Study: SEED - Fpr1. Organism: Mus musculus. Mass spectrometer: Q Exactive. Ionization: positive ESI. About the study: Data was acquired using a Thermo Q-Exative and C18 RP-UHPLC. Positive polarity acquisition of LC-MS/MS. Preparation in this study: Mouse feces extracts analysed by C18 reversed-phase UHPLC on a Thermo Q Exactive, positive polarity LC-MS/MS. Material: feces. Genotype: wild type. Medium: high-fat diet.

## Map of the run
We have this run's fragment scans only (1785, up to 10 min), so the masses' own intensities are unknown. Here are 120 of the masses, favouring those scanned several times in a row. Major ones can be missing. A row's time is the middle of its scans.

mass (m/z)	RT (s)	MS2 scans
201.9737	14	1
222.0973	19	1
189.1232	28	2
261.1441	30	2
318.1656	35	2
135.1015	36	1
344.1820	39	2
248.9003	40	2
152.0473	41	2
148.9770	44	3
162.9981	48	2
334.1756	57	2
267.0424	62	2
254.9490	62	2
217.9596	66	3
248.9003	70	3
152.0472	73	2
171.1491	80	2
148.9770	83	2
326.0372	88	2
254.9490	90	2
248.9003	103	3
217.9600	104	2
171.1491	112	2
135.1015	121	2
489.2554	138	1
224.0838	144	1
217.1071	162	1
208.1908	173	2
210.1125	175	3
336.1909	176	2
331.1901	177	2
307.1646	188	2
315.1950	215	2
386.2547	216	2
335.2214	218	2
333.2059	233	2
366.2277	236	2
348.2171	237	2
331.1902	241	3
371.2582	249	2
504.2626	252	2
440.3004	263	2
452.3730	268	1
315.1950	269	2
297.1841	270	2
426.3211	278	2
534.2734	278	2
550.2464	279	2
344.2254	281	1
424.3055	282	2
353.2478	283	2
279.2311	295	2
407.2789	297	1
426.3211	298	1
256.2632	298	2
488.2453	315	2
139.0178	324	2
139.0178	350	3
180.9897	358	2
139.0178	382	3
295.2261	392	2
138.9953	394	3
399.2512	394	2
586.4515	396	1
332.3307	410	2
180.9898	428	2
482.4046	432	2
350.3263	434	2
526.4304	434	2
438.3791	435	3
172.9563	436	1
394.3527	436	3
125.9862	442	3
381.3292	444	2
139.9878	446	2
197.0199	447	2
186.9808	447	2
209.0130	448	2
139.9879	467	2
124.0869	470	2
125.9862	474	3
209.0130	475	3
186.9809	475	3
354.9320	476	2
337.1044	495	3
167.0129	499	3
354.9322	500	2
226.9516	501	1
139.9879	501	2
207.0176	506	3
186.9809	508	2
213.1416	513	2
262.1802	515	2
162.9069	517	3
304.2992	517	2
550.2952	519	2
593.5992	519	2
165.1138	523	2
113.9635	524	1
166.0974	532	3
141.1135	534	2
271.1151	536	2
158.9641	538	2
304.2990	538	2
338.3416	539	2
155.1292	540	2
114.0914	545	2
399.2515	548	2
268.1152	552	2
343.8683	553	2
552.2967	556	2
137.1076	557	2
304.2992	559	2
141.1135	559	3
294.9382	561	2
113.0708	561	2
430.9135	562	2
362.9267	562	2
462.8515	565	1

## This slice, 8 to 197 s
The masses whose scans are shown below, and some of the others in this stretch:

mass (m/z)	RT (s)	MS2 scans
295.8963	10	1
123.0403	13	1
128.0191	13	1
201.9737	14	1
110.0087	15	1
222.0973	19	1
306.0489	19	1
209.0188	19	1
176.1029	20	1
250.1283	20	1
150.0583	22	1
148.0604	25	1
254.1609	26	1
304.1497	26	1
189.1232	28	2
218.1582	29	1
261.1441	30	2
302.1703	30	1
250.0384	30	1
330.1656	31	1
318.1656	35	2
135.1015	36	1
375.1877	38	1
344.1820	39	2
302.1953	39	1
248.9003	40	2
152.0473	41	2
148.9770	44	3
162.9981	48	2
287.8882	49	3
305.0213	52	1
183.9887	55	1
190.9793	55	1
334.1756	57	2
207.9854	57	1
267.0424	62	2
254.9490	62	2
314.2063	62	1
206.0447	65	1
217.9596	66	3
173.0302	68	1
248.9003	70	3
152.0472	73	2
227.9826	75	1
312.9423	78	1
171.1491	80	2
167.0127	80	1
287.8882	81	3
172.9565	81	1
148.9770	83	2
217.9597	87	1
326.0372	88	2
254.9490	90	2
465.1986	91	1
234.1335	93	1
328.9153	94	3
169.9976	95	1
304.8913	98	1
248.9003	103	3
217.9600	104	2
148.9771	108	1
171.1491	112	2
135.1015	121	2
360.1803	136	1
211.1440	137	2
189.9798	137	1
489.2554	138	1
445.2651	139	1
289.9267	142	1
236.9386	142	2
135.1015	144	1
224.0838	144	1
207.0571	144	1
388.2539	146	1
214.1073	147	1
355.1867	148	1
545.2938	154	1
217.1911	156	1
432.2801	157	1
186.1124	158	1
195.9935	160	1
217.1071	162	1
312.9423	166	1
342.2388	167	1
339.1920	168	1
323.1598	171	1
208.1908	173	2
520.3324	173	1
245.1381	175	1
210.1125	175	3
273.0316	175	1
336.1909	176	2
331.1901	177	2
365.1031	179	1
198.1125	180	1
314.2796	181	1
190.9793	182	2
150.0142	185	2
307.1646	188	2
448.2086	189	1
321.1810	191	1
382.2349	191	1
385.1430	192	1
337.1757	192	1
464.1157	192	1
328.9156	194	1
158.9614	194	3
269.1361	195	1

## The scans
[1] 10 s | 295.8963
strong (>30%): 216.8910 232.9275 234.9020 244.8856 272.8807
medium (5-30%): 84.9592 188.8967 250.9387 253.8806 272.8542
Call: Reads as inorganic or metal-containing ion. Confidence 0.80.

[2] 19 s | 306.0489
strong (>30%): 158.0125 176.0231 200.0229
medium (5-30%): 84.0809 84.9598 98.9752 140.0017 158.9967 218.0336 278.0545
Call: Reads as metal adduct ion. Confidence 0.52.

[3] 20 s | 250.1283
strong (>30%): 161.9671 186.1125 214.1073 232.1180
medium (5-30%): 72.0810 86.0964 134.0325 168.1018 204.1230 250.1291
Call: C10H20NO6+; most likely C10H19NO6 as [M+H]+. No structure assigned. This scan alone may not settle the call. Confidence 0.92.
Peak formulas, by exact mass: 250.1291 precursor; 232.1180 C10H18NO5+; 214.1073 C10H16NO4+; 204.1230 C9H18NO4+; 186.1125 C9H16NO3+; 168.1018 C9H14NO2+; 86.0964 C5H12N+; 72.0810 C4H10N+
Possible structures for C10H19NO6 [M+H]+ (probability): O=C(O)CCCCNCC1(O)OCC(O)C1O (0.20); O=C(O)CCCCNCC(=O)C(O)C(O)CO (in silico) (0.07); not listed (0.73)

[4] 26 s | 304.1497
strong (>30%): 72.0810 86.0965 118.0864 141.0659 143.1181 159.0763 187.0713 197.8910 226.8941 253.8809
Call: C12H22N3O6+; most likely C12H21N3O6 as [M+H]+. No structure assigned. Confidence 0.94.
Peak formulas, by exact mass: 187.0713 C7H11N2O4+; 159.0763 C6H11N2O3+; 143.1181 C7H15N2O+; 141.0659 C6H9N2O2+; 118.0864 C5H12NO2+; 86.0965 C5H12N+; 72.0810 C4H10N+

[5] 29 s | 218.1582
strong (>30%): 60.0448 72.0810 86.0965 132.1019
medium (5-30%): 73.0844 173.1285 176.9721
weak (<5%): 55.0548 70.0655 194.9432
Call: Tentative composition C10H21N2O3+. The selected precursor is its M+1 isotope peak. Confidence 0.63.

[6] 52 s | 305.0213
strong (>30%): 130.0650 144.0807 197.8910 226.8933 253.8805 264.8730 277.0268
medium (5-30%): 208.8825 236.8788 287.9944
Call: Reads as iron adduct ion (FeC4H17N4O6S+). Confidence 0.65.

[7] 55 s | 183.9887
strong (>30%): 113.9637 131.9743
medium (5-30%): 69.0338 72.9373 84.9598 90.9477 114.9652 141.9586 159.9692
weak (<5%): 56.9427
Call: Reads as inorganic or metal-containing ion. Confidence 0.80.

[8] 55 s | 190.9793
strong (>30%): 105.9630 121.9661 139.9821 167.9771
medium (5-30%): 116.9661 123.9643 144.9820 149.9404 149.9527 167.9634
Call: Reads as inorganic or metal-containing ion. Confidence 0.80.

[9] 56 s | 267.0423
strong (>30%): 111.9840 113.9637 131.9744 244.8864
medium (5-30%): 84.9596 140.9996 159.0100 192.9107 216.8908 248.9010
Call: Reads as inorganic or metal-containing ion. Confidence 0.80.

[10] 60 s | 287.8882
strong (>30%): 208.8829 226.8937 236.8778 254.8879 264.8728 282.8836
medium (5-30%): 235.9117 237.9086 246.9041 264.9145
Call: Reads as inorganic or metal-containing ion. Confidence 0.80.

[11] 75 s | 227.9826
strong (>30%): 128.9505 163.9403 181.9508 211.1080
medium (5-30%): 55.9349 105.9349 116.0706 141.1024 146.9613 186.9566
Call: Reads as inorganic or metal-containing ion. Confidence 0.80.

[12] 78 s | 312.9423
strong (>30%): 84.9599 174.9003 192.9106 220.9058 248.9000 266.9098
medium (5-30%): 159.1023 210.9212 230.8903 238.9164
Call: Reads as inorganic or metal-containing ion. Confidence 0.80.

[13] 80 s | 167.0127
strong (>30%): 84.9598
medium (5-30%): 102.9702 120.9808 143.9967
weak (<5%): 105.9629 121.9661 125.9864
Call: Reads as inorganic or metal-containing ion. Confidence 0.80.

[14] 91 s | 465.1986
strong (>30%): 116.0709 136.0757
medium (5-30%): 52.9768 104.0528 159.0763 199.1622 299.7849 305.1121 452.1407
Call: C21H29N4O8+; most likely C21H28N4O8 as [M+H]+. No structure assigned. This scan alone may not settle the call. Confidence 0.88.
Peak formulas, by exact mass: 305.1121 C15H17N2O5+; 159.0763 C6H11N2O3+; 136.0757 C8H10NO+; 116.0709 C5H10NO2+

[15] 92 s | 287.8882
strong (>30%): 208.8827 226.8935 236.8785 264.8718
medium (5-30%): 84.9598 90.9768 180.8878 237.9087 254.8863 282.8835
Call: Reads as inorganic or metal-containing ion. Confidence 0.80.

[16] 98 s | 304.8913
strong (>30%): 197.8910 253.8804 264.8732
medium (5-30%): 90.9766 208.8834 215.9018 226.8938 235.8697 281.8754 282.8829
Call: Reads as inorganic or metal-containing ion. Confidence 0.80.

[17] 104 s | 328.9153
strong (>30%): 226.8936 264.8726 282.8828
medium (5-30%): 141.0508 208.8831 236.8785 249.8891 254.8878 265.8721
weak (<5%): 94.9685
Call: Reads as inorganic or metal-containing ion. Confidence 0.80.

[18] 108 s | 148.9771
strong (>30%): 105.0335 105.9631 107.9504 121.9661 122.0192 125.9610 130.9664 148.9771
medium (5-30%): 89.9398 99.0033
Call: Reads as inorganic or metal-containing ion. Confidence 0.80.

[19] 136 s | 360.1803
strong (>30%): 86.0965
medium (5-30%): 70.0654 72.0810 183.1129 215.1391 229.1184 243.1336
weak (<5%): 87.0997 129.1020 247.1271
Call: Tentative composition C20H26NO5+. This spectrum alone may not be enough to confirm it. Confidence 0.50.
Peak formulas, by exact mass: 86.0965 C5H12N+; 72.0810 C4H10N+; 70.0654 C4H8N+

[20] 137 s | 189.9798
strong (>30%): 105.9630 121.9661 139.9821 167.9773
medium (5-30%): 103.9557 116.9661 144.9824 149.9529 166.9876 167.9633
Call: Reads as inorganic or metal-containing ion. Confidence 0.80.

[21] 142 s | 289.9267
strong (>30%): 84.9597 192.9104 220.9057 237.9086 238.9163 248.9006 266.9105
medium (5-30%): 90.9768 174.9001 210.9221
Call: Reads as inorganic or metal-containing ion. Confidence 0.80.

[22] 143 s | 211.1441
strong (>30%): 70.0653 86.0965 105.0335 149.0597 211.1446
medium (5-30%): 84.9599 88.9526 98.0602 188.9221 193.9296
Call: The ion is C11H19N2O2+. Confidence 0.99. Likely class: Carboxylic acids and derivatives.
Peak formulas, by exact mass: 211.1446 precursor; 105.0335 C7H5O+; 98.0602 C5H8NO+; 86.0965 C5H12N+; 70.0653 C4H8N+

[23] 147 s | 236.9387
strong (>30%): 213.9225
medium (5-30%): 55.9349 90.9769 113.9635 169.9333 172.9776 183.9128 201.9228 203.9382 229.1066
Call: Reads as inorganic or metal-containing ion. Confidence 0.80.

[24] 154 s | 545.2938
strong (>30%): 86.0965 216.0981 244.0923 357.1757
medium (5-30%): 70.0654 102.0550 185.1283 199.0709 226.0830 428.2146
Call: C23H41N6O9+; most likely C23H40N6O9 as [M+H]+. No structure assigned. Confidence 0.90. Likely class: Carboxylic acids and derivatives.
Peak formulas, by exact mass: 428.2146 C18H30N5O7+; 357.1757 C15H25N4O6+; 244.0923 C9H14N3O5+; 226.0830 C9H12N3O4+; 216.0981 C8H14N3O4+; 199.0709 C8H11N2O4+; 185.1283 C9H17N2O2+; 102.0550 C4H8NO2+; 86.0965 C5H12N+; 70.0654 C4H8N+

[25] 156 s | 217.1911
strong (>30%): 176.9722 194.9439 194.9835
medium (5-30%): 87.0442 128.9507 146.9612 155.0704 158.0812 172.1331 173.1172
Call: Precursor loses C2H7N to 172.1331. Low-mass fragments fit 87.0442 C4H7O2+.

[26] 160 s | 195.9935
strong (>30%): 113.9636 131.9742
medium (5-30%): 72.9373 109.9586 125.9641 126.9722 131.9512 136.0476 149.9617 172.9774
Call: Reads as inorganic or metal-containing ion. Confidence 0.80.

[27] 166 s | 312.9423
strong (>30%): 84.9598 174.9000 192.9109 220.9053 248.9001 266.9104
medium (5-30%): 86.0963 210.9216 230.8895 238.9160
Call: Reads as inorganic or metal-containing ion. Confidence 0.80.

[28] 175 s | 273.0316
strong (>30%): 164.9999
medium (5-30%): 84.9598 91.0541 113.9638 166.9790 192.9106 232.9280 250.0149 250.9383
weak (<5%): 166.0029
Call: Reads as iron adduct ion (FeC12H13N2O2+). Confidence 0.80.

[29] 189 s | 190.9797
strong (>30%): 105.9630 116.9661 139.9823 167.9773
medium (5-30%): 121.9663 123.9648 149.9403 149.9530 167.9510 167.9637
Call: Reads as inorganic or metal-containing ion. Confidence 0.80.

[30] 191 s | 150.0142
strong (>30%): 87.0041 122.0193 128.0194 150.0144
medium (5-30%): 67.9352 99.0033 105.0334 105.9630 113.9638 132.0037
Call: Precursor loses H2O to 132.0037, CO to 122.0193.

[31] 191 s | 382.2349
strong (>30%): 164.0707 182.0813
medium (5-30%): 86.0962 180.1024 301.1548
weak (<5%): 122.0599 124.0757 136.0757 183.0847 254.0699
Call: Low-mass fragments fit 86.0962 C5H12N+. Candidate ion formulas, none certain: C19H32N3O5+, score 0.13.

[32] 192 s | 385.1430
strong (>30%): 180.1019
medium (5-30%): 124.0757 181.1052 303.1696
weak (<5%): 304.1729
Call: Candidate ion formulas, none certain: C17H25N2O6S+, score 0.74. The first would be C17H24N2O6S as [M+H]+. If C17H25N2O6S+: fragment formulas: 303.1696 C17H23N2O3+, 180.1019 C10H14NO2+, 124.0757 C7H10NO+.

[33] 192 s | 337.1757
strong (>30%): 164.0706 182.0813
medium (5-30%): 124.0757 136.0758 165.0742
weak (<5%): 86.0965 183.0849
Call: Tentative composition C17H25N2O5+. Another ion of the same compound would help confirm this. Confidence 0.89.
Peak formulas, by exact mass: 182.0813 C9H12NO3+; 164.0706 C9H10NO2+; 136.0758 C8H10NO+; 124.0757 C7H10NO+

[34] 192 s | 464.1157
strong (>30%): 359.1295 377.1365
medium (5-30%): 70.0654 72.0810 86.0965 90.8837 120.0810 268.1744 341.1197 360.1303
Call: Low-mass fragments fit 120.0810 C8H10N+, 86.0965 C5H12N+, 72.0810 C4H10N+, 70.0654 C4H8N+.

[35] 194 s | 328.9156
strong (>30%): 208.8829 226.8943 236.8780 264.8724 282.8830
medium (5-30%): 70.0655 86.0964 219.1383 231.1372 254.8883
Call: Reads as inorganic or metal-containing ion. Confidence 0.80.

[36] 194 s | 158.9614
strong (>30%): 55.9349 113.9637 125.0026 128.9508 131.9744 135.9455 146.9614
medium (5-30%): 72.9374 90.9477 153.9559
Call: Reads as salt cluster ion. Confidence 0.80.

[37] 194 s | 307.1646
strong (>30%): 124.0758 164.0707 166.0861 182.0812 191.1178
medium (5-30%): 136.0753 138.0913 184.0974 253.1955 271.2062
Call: Tentative composition C16H23N2O4+. This scan alone may not settle the call. Confidence 0.70.
Peak formulas, by exact mass: 191.1178 C11H15N2O+; 184.0974 C9H14NO3+; 182.0812 C9H12NO3+; 166.0861 C9H12NO2+; 164.0707 C9H10NO2+; 138.0913 C8H12NO+; 136.0753 C8H10NO+; 124.0758 C7H10NO+

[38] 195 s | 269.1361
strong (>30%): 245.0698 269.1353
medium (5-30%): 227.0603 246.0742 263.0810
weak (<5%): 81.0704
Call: The ion is C12H22NaO5+. Another ion of the same compound would help confirm this. Much of the strong signal is not assigned to this ion.

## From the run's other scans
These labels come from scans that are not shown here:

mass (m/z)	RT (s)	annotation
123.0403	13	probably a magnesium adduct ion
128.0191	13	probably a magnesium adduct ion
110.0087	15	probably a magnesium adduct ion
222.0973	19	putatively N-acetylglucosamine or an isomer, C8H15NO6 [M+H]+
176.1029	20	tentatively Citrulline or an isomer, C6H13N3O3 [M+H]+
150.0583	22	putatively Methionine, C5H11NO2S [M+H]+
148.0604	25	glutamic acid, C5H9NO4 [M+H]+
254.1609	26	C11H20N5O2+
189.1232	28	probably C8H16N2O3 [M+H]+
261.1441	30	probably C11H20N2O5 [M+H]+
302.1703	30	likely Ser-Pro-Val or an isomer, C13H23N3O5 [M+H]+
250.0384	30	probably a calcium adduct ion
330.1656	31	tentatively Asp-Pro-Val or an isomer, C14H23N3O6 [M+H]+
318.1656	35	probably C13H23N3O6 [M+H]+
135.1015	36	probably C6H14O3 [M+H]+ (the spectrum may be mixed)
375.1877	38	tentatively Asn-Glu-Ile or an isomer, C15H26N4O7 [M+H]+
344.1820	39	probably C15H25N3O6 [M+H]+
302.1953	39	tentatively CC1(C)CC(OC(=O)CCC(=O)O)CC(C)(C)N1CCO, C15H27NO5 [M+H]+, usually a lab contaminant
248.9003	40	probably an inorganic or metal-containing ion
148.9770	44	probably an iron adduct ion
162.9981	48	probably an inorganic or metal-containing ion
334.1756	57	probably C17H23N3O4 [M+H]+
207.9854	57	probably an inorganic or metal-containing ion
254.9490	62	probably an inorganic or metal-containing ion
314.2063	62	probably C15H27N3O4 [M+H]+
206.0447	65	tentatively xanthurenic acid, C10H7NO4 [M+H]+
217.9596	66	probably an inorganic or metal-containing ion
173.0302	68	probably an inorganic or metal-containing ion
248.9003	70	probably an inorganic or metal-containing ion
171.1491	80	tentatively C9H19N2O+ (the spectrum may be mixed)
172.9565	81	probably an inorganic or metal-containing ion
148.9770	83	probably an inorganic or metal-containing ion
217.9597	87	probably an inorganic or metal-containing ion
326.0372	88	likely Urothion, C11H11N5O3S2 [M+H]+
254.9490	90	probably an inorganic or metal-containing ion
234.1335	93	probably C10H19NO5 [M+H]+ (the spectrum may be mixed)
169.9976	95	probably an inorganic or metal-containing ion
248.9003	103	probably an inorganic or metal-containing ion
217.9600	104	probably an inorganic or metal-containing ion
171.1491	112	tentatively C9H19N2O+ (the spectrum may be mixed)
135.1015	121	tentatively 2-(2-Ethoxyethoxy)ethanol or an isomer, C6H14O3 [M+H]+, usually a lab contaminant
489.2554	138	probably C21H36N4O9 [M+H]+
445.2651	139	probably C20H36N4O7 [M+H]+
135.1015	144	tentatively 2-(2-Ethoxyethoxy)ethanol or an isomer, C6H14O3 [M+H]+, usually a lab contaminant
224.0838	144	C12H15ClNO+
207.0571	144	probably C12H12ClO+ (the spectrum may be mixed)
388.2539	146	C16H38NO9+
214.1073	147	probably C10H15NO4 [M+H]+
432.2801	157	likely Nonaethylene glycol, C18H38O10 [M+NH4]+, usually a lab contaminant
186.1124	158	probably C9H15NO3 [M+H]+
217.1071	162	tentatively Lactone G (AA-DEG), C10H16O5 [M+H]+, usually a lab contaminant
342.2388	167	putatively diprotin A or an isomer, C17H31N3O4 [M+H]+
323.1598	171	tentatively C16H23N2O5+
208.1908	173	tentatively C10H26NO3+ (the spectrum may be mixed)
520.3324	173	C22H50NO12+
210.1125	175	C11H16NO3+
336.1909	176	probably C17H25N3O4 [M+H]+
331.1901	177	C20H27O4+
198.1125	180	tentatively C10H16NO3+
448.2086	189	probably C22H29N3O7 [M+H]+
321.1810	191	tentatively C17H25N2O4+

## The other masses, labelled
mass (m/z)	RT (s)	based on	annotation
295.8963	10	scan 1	probably an inorganic or metal-containing ion
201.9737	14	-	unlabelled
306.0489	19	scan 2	probably a metal adduct ion
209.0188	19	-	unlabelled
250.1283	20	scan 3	probably C10H19NO6 [M+H]+
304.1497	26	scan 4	probably C12H21N3O6 [M+H]+
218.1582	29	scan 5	perhaps an isotope peak of C10H21N2O3+
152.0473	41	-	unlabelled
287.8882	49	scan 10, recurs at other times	probably an inorganic or metal-containing ion (perhaps background, or a peak's tail)
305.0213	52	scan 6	probably an iron adduct ion
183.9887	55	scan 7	probably an inorganic or metal-containing ion
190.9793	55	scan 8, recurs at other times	probably an inorganic or metal-containing ion (perhaps background, or a peak's tail)
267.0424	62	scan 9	probably an inorganic or metal-containing ion
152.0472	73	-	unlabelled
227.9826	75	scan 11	probably an inorganic or metal-containing ion
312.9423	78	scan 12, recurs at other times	probably an inorganic or metal-containing ion (perhaps background, or a peak's tail)
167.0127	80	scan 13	probably an inorganic or metal-containing ion
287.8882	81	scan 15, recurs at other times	probably an inorganic or metal-containing ion (perhaps background, or a peak's tail)
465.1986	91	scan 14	probably C21H28N4O8 [M+H]+
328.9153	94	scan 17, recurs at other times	probably an inorganic or metal-containing ion (perhaps background, or a peak's tail)
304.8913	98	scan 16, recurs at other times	probably an inorganic or metal-containing ion (perhaps background, or a peak's tail)
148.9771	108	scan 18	probably an inorganic or metal-containing ion
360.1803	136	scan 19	tentatively C20H26NO5+
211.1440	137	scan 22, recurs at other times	C11H19N2O2+ (perhaps background, or a peak's tail)
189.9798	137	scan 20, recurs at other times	probably an inorganic or metal-containing ion (perhaps background, or a peak's tail)
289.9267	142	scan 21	probably an inorganic or metal-containing ion
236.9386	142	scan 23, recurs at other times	probably an inorganic or metal-containing ion (perhaps background, or a peak's tail)
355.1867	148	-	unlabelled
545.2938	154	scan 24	probably C23H40N6O9 [M+H]+
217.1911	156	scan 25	unlabelled
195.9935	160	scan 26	probably an inorganic or metal-containing ion
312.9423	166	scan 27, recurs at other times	probably an inorganic or metal-containing ion (perhaps background, or a peak's tail)
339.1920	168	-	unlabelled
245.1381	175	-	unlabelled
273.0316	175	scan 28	probably an iron adduct ion
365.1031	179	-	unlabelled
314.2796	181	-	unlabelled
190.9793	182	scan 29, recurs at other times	probably an inorganic or metal-containing ion (perhaps background, or a peak's tail)
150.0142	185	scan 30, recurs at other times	unlabelled (perhaps background, or a peak's tail)
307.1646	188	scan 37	tentatively C16H23N2O4+
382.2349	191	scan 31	unlabelled
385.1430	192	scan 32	unlabelled
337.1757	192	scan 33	tentatively C17H25N2O5+
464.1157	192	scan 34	unlabelled
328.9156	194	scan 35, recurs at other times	probably an inorganic or metal-containing ion (perhaps background, or a peak's tail)
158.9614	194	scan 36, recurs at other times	probably a salt cluster ion (perhaps background, or a peak's tail)
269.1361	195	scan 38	probably C12H22NaO5+ (the spectrum may be mixed)